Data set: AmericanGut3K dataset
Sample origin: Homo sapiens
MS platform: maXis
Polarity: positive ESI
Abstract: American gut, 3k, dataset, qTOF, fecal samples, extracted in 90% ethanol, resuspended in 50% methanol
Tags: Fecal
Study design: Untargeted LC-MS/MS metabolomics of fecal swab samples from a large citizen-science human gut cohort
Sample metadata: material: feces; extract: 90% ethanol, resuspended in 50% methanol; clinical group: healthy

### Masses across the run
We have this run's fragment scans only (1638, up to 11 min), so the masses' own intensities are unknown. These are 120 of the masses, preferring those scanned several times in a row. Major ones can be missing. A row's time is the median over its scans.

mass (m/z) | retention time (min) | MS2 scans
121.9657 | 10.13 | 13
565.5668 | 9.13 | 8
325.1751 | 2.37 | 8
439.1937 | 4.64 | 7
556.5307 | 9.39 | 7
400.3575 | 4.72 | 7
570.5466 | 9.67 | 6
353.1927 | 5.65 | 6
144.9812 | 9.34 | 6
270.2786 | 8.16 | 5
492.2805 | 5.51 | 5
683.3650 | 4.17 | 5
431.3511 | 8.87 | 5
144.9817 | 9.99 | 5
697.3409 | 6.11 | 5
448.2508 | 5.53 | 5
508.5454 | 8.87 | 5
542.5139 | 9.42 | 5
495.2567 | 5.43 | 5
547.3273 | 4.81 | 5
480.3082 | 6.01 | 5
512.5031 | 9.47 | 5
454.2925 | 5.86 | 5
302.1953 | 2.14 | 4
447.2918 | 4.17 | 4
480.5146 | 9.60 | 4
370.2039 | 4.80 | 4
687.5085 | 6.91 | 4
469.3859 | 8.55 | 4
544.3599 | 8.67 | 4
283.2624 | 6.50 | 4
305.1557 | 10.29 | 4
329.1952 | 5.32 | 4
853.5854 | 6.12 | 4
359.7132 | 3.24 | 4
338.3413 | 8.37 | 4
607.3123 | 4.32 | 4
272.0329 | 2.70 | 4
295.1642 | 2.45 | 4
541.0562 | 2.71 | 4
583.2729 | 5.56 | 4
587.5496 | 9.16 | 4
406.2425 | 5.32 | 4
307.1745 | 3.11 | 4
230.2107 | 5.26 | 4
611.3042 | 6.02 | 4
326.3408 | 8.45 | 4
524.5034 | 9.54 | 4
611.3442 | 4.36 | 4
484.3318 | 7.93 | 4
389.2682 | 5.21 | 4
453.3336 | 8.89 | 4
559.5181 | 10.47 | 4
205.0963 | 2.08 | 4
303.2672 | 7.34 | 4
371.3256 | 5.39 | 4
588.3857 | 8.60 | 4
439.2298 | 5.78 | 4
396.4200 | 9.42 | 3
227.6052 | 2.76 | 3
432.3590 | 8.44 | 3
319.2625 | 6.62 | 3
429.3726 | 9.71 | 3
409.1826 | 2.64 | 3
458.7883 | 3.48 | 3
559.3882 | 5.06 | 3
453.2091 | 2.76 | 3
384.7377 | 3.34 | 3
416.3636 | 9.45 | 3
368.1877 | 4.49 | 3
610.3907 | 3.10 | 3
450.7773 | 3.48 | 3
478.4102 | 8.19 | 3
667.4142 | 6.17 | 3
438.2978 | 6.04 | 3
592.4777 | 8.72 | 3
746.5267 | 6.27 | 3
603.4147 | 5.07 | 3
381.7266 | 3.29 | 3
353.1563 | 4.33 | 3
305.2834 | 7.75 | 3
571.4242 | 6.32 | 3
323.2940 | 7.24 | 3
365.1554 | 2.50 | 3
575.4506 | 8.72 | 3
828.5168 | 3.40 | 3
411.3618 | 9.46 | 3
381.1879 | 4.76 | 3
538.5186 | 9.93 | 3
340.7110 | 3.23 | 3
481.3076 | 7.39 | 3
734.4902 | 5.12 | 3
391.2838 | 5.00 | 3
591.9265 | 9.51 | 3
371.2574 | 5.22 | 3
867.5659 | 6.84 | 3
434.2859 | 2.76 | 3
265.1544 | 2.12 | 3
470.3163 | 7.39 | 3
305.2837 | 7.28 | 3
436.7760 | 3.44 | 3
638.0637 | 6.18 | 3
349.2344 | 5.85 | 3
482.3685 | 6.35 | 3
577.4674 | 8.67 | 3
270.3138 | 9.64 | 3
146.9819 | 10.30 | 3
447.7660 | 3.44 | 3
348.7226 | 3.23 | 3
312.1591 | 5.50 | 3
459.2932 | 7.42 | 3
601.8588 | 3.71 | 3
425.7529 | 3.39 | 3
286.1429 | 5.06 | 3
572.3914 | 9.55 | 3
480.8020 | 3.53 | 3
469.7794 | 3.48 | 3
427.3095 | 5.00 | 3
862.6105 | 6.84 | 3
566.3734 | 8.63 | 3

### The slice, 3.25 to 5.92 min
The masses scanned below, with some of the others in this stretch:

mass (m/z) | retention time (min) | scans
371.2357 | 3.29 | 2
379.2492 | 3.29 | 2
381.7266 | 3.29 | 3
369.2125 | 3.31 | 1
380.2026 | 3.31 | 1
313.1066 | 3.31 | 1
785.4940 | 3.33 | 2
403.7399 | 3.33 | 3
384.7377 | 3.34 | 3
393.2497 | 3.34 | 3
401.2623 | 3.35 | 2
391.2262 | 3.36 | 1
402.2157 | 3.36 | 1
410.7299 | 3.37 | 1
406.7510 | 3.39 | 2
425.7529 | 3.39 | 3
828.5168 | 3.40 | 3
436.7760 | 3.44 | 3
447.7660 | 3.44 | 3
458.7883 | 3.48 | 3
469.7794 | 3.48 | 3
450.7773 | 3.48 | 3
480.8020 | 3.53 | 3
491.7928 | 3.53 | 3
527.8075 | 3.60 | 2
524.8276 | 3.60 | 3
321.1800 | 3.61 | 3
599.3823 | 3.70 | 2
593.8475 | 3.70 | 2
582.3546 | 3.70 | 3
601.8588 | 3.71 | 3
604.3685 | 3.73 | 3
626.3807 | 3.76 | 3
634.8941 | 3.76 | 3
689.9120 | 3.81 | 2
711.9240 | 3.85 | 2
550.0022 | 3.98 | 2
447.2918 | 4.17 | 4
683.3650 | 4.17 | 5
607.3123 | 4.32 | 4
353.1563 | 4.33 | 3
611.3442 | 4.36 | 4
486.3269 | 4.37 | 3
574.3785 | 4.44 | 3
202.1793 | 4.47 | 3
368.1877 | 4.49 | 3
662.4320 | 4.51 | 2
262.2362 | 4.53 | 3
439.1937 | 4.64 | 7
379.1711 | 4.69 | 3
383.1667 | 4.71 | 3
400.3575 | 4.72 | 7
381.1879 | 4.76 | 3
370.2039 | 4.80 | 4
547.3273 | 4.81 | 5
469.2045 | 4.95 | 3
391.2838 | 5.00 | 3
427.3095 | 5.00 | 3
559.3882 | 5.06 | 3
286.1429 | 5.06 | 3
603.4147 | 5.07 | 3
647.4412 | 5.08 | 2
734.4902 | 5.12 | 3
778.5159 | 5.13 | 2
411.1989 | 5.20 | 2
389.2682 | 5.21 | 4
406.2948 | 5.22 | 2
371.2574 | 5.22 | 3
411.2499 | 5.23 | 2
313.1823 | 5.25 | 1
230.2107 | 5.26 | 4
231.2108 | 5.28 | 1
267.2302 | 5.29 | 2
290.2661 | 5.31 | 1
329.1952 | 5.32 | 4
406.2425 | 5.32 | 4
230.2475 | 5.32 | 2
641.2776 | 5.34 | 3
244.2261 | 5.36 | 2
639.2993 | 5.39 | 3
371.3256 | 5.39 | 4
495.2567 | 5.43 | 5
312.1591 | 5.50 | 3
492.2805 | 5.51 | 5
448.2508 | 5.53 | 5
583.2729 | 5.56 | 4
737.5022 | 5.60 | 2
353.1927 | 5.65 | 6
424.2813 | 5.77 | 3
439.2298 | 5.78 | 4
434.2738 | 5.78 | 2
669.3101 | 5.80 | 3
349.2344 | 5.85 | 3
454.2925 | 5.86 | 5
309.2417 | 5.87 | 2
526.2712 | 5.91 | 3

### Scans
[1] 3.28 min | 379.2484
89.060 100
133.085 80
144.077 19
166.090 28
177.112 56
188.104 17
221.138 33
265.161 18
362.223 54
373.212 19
Tentative composition C22H35O5+. A better scan would help confirm this.

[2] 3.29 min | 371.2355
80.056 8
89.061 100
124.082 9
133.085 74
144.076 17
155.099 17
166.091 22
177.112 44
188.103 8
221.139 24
Small ions: 144.076 C5H10N3O2+.

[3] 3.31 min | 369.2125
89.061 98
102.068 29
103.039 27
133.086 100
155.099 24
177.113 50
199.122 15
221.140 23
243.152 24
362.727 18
Probably not a sample metabolite as such: magnesium adduct ion, MgC15H36NO5Cl+.

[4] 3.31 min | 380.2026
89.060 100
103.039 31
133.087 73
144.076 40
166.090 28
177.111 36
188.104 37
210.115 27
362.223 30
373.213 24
Small ions: 144.076 C5H10N3O2+, 133.087 C6H13O3+, 103.039 C4H7O3+, 89.060 C4H9O2+.

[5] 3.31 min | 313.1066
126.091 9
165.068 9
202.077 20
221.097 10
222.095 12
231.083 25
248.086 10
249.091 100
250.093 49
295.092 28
Ion C18H17O5+, likely [M+H]+ of C18H16O5; structure open.

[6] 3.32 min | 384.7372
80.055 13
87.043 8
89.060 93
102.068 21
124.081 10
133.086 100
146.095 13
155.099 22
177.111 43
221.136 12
Small ions: 89.060 C4H9O2+, 87.043 C4H7O2+.

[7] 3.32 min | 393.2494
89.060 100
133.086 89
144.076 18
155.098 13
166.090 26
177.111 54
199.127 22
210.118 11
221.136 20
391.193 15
Tentative formulas, best first: C20H33N4O4+ 0.11. Small ions: 144.076 C5H10N3O2+, 89.060 C4H9O2+.

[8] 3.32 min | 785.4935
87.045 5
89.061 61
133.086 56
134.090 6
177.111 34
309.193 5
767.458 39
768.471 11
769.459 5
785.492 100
Likely HO-PEG17-OH, OCCOCCOCCOCCOCCOCCOCCOCCOCCOCCOCCOCCOCCOCCOCCOCCOCCO (C34H70O18, [M+NH4]+). What was isolated is the M+1 isotope of that ion.

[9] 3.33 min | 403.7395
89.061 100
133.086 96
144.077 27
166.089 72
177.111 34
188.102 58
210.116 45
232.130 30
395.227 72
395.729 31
Small ions: 89.061 C4H9O2+.

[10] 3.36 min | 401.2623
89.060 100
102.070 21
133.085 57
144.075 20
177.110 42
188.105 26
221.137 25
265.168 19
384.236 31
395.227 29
Precursor loses NH3 to 384.236. Small ions: 89.060 C4H9O2+.

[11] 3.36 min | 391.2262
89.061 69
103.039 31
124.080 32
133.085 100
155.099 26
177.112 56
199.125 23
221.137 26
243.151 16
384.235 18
Probably not a sample metabolite as such: magnesium adduct ion, MgC14H36N2O7Na+.

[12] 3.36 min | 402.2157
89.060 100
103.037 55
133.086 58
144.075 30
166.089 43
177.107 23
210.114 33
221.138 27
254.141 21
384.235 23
Probably not a sample metabolite as such: magnesium adduct ion, MgC12H34N4O9+.

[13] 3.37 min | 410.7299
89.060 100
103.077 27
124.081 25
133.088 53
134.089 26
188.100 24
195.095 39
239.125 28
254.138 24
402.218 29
Small ions: 89.060 C4H9O2+.

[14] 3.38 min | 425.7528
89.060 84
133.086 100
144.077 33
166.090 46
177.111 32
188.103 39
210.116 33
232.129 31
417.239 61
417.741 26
Small ions: 89.060 C4H9O2+.

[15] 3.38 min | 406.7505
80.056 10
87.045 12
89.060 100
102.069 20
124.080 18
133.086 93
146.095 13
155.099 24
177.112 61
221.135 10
Small ions: 133.086 C6H13O3+, 89.060 C4H9O2+, 87.045 C4H7O2+.

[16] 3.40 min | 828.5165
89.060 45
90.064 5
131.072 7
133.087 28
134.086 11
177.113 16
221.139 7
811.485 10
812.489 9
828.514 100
Tentative composition C36H78NO19+.
Peak formulas, by exact mass:
89.060: C4H9O2+
133.087: C6H13O3+
177.113: C11H15NO+•
221.139: C13H19NO2+•
811.485: C36H75O19+ loss of NH3
828.514: C36H78NO19+ precursor

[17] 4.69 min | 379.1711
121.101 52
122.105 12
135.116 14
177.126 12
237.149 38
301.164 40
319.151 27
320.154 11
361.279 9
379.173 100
Ion C18H28NaO7+, likely [M+Na]+ of C18H28O7; structure open. Class: Carboxylic acids and derivatives.
Peak formulas, by exact mass:
121.101: C9H13+
135.116: C10H15+
177.126: C12H17O+
237.149: C14H21O3+
301.164: C15H25O6+ loss of C3H3NaO
319.151: C16H24NaO5+ loss of C2H4O2
379.173: C18H28NaO7+ precursor

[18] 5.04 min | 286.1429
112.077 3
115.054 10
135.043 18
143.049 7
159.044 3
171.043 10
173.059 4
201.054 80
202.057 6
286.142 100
Piperine, C17H19NO3, [M+H]+, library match (level 2). SMILES O=C(C=CC=Cc1ccc2c(c1)OCO2)N1CCCCC1.
Peak formulas, by exact mass:
115.054: C9H7+
135.043: C8H7O2+
143.049: C10H7O+
159.044: C10H7O2+
171.043: C11H7O2+
173.059: C11H9O2+
201.054: C12H9O3+ loss of C5H11N
286.142: C17H20NO3+ precursor

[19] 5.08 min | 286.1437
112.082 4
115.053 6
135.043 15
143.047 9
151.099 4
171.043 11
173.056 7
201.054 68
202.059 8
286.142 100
Composition C17H20NO3+; not identified further. Class: Benzodioxoles.
Peak formulas, by exact mass:
115.053: C9H7+
135.043: C8H7O2+
171.043: C11H7O2+
201.054: C12H9O3+ loss of C5H11N
286.142: C17H20NO3+ precursor

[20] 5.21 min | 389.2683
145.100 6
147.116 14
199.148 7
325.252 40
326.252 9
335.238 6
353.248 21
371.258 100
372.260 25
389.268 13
Composition C24H37O4+; not identified further.
Peak formulas, by exact mass:
145.100: C11H13+
147.116: C11H15+
199.148: C15H19+
325.252: C23H33O+ loss of CH2O2 + H2O
335.238: C24H31O+ loss of 3 H2O
353.248: C24H33O2+ loss of 2 H2O
371.258: C24H35O3+ loss of H2O
389.268: C24H37O4+ precursor

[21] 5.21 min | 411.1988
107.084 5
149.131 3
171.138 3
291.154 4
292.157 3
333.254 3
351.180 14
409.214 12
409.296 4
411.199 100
Tentative composition C19H32NaO8+.

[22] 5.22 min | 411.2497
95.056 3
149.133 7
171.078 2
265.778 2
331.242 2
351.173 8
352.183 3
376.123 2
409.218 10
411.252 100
Tentative composition C24H36NaO4+. A better scan would help confirm this.

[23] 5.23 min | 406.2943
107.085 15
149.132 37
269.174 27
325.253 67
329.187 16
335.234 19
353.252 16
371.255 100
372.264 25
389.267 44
Tentatively 3,12-Diketocholanic acid, CC(CCC(=O)O)C1CCC2C3CCC4CC(=O)CCC4(C)C3CC(=O)C12C (C24H36O4, [M+NH4]+). Class: Steroids and steroid derivatives.
Peak formulas, by exact mass:
107.085: C8H11+
149.132: C11H17+
269.174: C15H25O4+
325.253: C23H33O+
335.234: C24H31O+
371.255: C24H35O3+ loss of H2O + NH3
372.264: C24H36O3+•
389.267: C24H37O4+ loss of NH3
Chance of each structure for C24H36O4 [M+NH4]+:
65% 3,12-Diketocholanic acid, CC(CCC(=O)O)C1CCC2C3CCC4CC(=O)CCC4(C)C3CC(=O)C12C
5% 3,7-Diketocholanic acid, CC(CCC(=O)O)C1CCC2C3C(=O)CC4CC(=O)CCC4(C)C3CCC12C
4% 7,12-Dioxo-5beta-cholan-24-oic acid, CC(CCC(=O)O)C1CCC2C3C(=O)CC4CCCCC4(C)C3CC(=O)C12C
26% something else

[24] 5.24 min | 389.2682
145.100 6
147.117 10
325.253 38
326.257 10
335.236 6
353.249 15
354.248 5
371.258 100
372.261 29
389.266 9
Elutes with scan 23, and the two masses fit one molecule, C24H36O4, as [M+NH4]+ there and [M+H]+ here. The ion is then C24H37O4+.
Peak formulas, by exact mass:
145.100: C11H13+
147.117: C11H15+
325.253: C23H33O+ loss of CH2O2 + H2O
335.236: C24H31O+ loss of 3 H2O
353.249: C24H33O2+ loss of 2 H2O
371.258: C24H35O3+ loss of H2O
389.266: C24H37O4+ precursor

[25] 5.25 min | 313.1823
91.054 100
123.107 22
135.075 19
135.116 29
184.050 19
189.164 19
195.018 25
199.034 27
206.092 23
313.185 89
Tentative composition C17H29O3S+. A better scan would help confirm this. Some main peaks are unassigned, so the spectrum may be mixed.

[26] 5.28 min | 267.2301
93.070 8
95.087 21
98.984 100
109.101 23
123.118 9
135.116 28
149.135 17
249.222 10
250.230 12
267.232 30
Tentative composition C17H31O2+. Some main peaks are unassigned, so the spectrum may be mixed.

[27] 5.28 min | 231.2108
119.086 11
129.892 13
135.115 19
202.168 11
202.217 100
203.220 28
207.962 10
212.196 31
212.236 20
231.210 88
Tentative composition C17H27+. A better scan would help confirm this.

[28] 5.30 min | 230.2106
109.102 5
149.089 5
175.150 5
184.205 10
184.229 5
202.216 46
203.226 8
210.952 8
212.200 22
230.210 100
Ion C13H28NO2+, likely [M+H]+ of C13H27NO2; structure open.
Peak formulas, by exact mass:
109.102: C8H13+
184.205: C12H26N+ loss of CH2O2
202.216: C12H28NO+ loss of CO
212.200: C13H26NO+ loss of H2O
230.210: C13H28NO2+ precursor

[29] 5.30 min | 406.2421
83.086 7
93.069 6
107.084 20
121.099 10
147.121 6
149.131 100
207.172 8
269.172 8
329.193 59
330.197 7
Tentative composition C19H36NO8+. A better scan would help confirm this.

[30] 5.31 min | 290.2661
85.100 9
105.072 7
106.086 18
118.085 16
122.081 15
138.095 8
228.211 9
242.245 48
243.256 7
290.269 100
Small ions: 118.085 C5H12NO2+.

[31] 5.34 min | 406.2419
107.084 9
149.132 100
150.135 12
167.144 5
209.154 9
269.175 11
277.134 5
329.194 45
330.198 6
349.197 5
Ion C19H36NO8+, likely [M+NH4]+ of C19H32O8; structure open.
Peak formulas, by exact mass:
107.084: C8H11+
149.132: C11H17+
167.144: C11H19O+
209.154: C13H21O2+
269.175: C15H25O4+
329.194: C17H29O6+ loss of C2H7NO2

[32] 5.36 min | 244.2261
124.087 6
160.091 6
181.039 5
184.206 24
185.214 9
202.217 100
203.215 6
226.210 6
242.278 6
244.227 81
Ion C14H30NO2+, likely [M+H]+ of C14H29NO2; structure open.
Peak formulas, by exact mass:
184.206: C12H26N+ loss of C2H4O2
202.217: C12H28NO+ loss of C2H2O
244.227: C14H30NO2+ precursor
Chance of each structure for C14H29NO2 [M+H]+:
7% N-(12-hydroxydodecyl)acetamide, CC(=O)NCCCCCCCCCCCCO
4% N-dodecyl-N-hydroxyacetamide, CCCCCCCCCCCCN(O)C(C)=O
89% something else

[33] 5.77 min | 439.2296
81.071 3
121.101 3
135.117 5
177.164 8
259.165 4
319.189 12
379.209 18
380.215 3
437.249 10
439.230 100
Ion C21H36NaO8+, likely [M+Na]+ of C21H36O8; structure open. Class: Carboxylic acids and derivatives.
Peak formulas, by exact mass:
81.071: C6H9+
121.101: C9H13+
135.117: C10H15+
177.164: C13H21+
259.165: C15H24NaO2+
379.209: C19H32NaO6+ loss of C2H4O2
439.230: C21H36NaO8+ precursor

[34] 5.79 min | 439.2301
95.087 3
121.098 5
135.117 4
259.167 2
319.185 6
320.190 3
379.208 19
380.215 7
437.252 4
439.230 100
Ion C21H36NaO8+, likely [M+Na]+ of C21H36O8; structure open.
Peak formulas, by exact mass:
135.117: C10H15+
259.167: C15H24NaO2+
379.208: C19H32NaO6+ loss of C2H4O2
439.230: C21H36NaO8+ precursor

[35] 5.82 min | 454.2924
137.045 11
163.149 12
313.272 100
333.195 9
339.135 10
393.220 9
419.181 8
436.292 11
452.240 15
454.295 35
[M+H]+ of LPE 16:0, C21H44NO7P (rule-based lipid annotation).
Peak formulas, by exact mass:
313.272: C19H37O3+
454.295: C21H45NO7P+ precursor

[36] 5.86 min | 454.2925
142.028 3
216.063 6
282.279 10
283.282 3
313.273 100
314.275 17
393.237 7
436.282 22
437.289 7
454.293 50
Lipid: LPE 16:0 (C21H44NO7P, [M+H]+).
Peak formulas, by exact mass:
216.063: C5H15NO6P+
282.279: C18H36NO+
313.273: C19H37O3+
393.237: C19H38O6P+ loss of C2H7NO
436.282: C21H43NO6P+ loss of H2O
454.293: C21H45NO7P+ precursor

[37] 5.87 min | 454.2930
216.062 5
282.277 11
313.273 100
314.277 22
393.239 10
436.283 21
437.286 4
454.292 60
Fragments are those of a lysophosphatidylethanolamine. Mass fits LPE 16:0, C21H44NO7P, as [M+H]+.
Peak formulas, by exact mass:
216.062: C5H15NO6P+
282.277: C18H36NO+
313.273: C19H37O3+
393.239: C19H38O6P+ loss of C2H7NO
436.283: C21H43NO6P+ loss of H2O
454.292: C21H45NO7P+ precursor

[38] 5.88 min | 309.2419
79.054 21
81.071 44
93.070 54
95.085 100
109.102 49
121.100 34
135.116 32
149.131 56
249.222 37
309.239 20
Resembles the [M+H-H2O]+ spectrum of Avocadene 2-acetate (C=CCCCCCCCCCCCC(O)CC(CO)OC(C)=O, m/z 311.2581); the precursor differs by -H2. 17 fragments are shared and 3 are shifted. Ion formula C19H33O3+. The link is tentative.
Peak formulas, by exact mass:
79.054: C6H7+
93.070: C7H9+
95.085: C7H11+
109.102: C8H13+
121.100: C9H13+
135.116: C10H15+
149.131: C11H17+
249.222: C17H29O+ loss of C2H4O2
309.239: C19H33O3+ precursor

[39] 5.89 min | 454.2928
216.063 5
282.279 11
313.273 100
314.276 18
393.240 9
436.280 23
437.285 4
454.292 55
Level 3: LPE 16:0 | C21H44NO7P | [M+H]+.
Peak formulas, by exact mass:
216.063: C5H15NO6P+
282.279: C18H36NO+
313.273: C19H37O3+
393.240: C19H38O6P+ loss of C2H7NO
436.280: C21H43NO6P+ loss of H2O
454.292: C21H45NO7P+ precursor

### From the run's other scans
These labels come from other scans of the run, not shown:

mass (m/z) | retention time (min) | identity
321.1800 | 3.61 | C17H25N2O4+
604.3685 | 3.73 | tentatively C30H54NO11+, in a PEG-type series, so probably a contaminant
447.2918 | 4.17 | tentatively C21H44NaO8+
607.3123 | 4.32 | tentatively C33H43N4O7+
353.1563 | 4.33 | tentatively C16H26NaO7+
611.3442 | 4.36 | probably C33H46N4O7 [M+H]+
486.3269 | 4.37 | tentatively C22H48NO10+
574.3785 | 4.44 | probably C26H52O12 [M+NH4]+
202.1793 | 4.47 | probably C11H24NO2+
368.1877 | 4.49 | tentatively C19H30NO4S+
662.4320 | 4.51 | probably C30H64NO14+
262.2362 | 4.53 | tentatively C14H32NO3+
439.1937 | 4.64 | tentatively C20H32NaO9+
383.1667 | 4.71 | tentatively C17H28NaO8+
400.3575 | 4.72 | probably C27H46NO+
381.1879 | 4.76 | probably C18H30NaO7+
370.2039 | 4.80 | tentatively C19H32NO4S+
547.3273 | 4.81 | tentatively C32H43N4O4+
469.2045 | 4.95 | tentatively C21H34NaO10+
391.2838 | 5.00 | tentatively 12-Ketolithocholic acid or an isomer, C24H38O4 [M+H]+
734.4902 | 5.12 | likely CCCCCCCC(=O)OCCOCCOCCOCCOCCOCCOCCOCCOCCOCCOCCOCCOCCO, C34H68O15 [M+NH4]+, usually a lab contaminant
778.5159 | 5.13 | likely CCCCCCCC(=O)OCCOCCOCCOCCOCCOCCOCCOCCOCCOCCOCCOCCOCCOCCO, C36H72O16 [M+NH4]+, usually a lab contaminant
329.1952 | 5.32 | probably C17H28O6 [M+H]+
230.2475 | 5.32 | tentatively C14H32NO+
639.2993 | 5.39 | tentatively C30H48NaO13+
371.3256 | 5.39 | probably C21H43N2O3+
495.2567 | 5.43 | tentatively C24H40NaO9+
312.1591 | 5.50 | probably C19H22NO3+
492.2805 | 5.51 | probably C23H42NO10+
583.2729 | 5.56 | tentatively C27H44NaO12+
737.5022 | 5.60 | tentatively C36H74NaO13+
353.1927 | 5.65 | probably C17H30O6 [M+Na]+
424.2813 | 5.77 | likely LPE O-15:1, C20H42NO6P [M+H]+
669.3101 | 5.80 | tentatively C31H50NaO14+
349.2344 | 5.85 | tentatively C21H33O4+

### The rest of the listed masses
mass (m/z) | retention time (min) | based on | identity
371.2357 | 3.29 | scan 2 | unlabelled
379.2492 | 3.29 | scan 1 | tentatively C22H35O5+
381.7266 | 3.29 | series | probably an ethoxylated polymer, in a series 44.026 Da apart in neutral mass
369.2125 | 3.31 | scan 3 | probably a magnesium adduct ion
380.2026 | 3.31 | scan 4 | unlabelled
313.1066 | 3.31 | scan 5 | probably C18H16O5 [M+H]+
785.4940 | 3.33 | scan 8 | perhaps an isotope peak of C34H74NO18+
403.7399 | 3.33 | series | probably an ethoxylated polymer, in a series 44.026 Da apart in neutral mass
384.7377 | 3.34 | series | probably an ethoxylated polymer, in a series 44.026 Da apart in neutral mass
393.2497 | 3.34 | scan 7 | unlabelled
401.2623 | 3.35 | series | probably an ethoxylated polymer, in a series 44.026 Da apart in neutral mass
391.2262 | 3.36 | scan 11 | probably a magnesium adduct ion
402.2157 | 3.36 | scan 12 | probably a magnesium adduct ion
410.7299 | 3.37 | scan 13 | unlabelled
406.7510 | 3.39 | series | probably an ethoxylated polymer, in a series 44.026 Da apart in neutral mass
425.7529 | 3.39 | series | probably an ethoxylated polymer, in a series 44.026 Da apart in neutral mass
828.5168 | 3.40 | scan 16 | tentatively C36H78NO19+
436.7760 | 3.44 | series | probably an ethoxylated polymer, in a series 44.026 Da apart in neutral mass
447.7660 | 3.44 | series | probably an ethoxylated polymer, in a series 44.026 Da apart in neutral mass
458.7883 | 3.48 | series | probably an ethoxylated polymer, in a series 44.026 Da apart in neutral mass
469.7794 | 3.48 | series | probably an ethoxylated polymer, in a series 44.026 Da apart in neutral mass
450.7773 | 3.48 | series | probably an ethoxylated polymer, in a series 44.026 Da apart in neutral mass
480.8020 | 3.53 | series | probably an ethoxylated polymer, in a series 44.026 Da apart in neutral mass
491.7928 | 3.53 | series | probably an ethoxylated polymer, in a series 44.026 Da apart in neutral mass
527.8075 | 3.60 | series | probably an ethoxylated polymer, in a series 44.026 Da apart in neutral mass
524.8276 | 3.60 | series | probably an ethoxylated polymer, in a series 44.026 Da apart in neutral mass
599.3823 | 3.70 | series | probably an ethoxylated polymer, in a series 44.026 Da apart in neutral mass
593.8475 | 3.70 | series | probably an ethoxylated polymer, in a series 44.026 Da apart in neutral mass
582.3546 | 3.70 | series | probably an ethoxylated polymer, in a series 44.026 Da apart in neutral mass
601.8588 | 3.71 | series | probably an ethoxylated polymer, in a series 44.026 Da apart in neutral mass
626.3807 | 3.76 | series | probably an ethoxylated polymer, in a series 44.026 Da apart in neutral mass
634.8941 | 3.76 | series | probably an ethoxylated polymer, in a series 44.026 Da apart in neutral mass
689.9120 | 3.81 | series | probably an ethoxylated polymer, in a series 44.026 Da apart in neutral mass
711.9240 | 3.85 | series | probably an ethoxylated polymer, in a series 44.026 Da apart in neutral mass
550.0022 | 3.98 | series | probably an ethoxylated polymer, in a series 44.026 Da apart in neutral mass
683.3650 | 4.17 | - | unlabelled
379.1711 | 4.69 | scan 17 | probably C18H28O7 [M+Na]+
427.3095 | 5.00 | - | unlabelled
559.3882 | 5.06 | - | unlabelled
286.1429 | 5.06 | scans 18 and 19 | putatively Piperine, C17H19NO3 [M+H]+
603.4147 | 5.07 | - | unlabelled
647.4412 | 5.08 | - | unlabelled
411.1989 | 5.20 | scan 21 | tentatively C19H32NaO8+
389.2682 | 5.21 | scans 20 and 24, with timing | probably [M+H]+ of the molecule that gives 406.2948 (tentatively 3,12-Diketocholanic acid)
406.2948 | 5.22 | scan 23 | tentatively 3,12-Diketocholanic acid, C24H36O4 [M+NH4]+
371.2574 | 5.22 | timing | probably [M+H-H2O]+ of the molecule that gives 406.2948 (tentatively 3,12-Diketocholanic acid)
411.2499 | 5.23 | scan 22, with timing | probably [M+Na]+ of the molecule that gives 406.2948 (tentatively 3,12-Diketocholanic acid)
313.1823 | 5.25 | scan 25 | tentatively C17H29O3S+ (the spectrum may be mixed)
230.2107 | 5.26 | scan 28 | probably C13H27NO2 [M+H]+
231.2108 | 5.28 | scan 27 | tentatively C17H27+
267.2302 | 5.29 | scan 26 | tentatively C17H31O2+ (the spectrum may be mixed)
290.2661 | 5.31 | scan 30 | unlabelled
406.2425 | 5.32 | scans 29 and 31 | probably C19H32O8 [M+NH4]+
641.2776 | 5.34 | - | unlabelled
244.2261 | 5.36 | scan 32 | probably C14H29NO2 [M+H]+
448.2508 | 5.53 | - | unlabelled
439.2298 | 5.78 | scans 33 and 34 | probably C21H36O8 [M+Na]+
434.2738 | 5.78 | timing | probably [M+NH4]+ of the molecule that gives 439.2298 (C21H36O8)
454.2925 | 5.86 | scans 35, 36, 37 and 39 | LPE 16:0, C21H44NO7P [M+H]+
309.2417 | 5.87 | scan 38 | C19H33O3+
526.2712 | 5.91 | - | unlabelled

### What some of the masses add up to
- At 5.22 min, 4 masses probably come from one molecule, tentatively 3,12-Diketocholanic acid (C24H36O4): 406.2948 [M+NH4]+, 389.2682 [M+H]+, 411.2499 [M+Na]+ and 371.2574 [M+H-H2O]+.
- At 5.78 min, 2 masses probably come from one molecule, C21H36O8: 439.2298 [M+Na]+ and 434.2738 [M+NH4]+.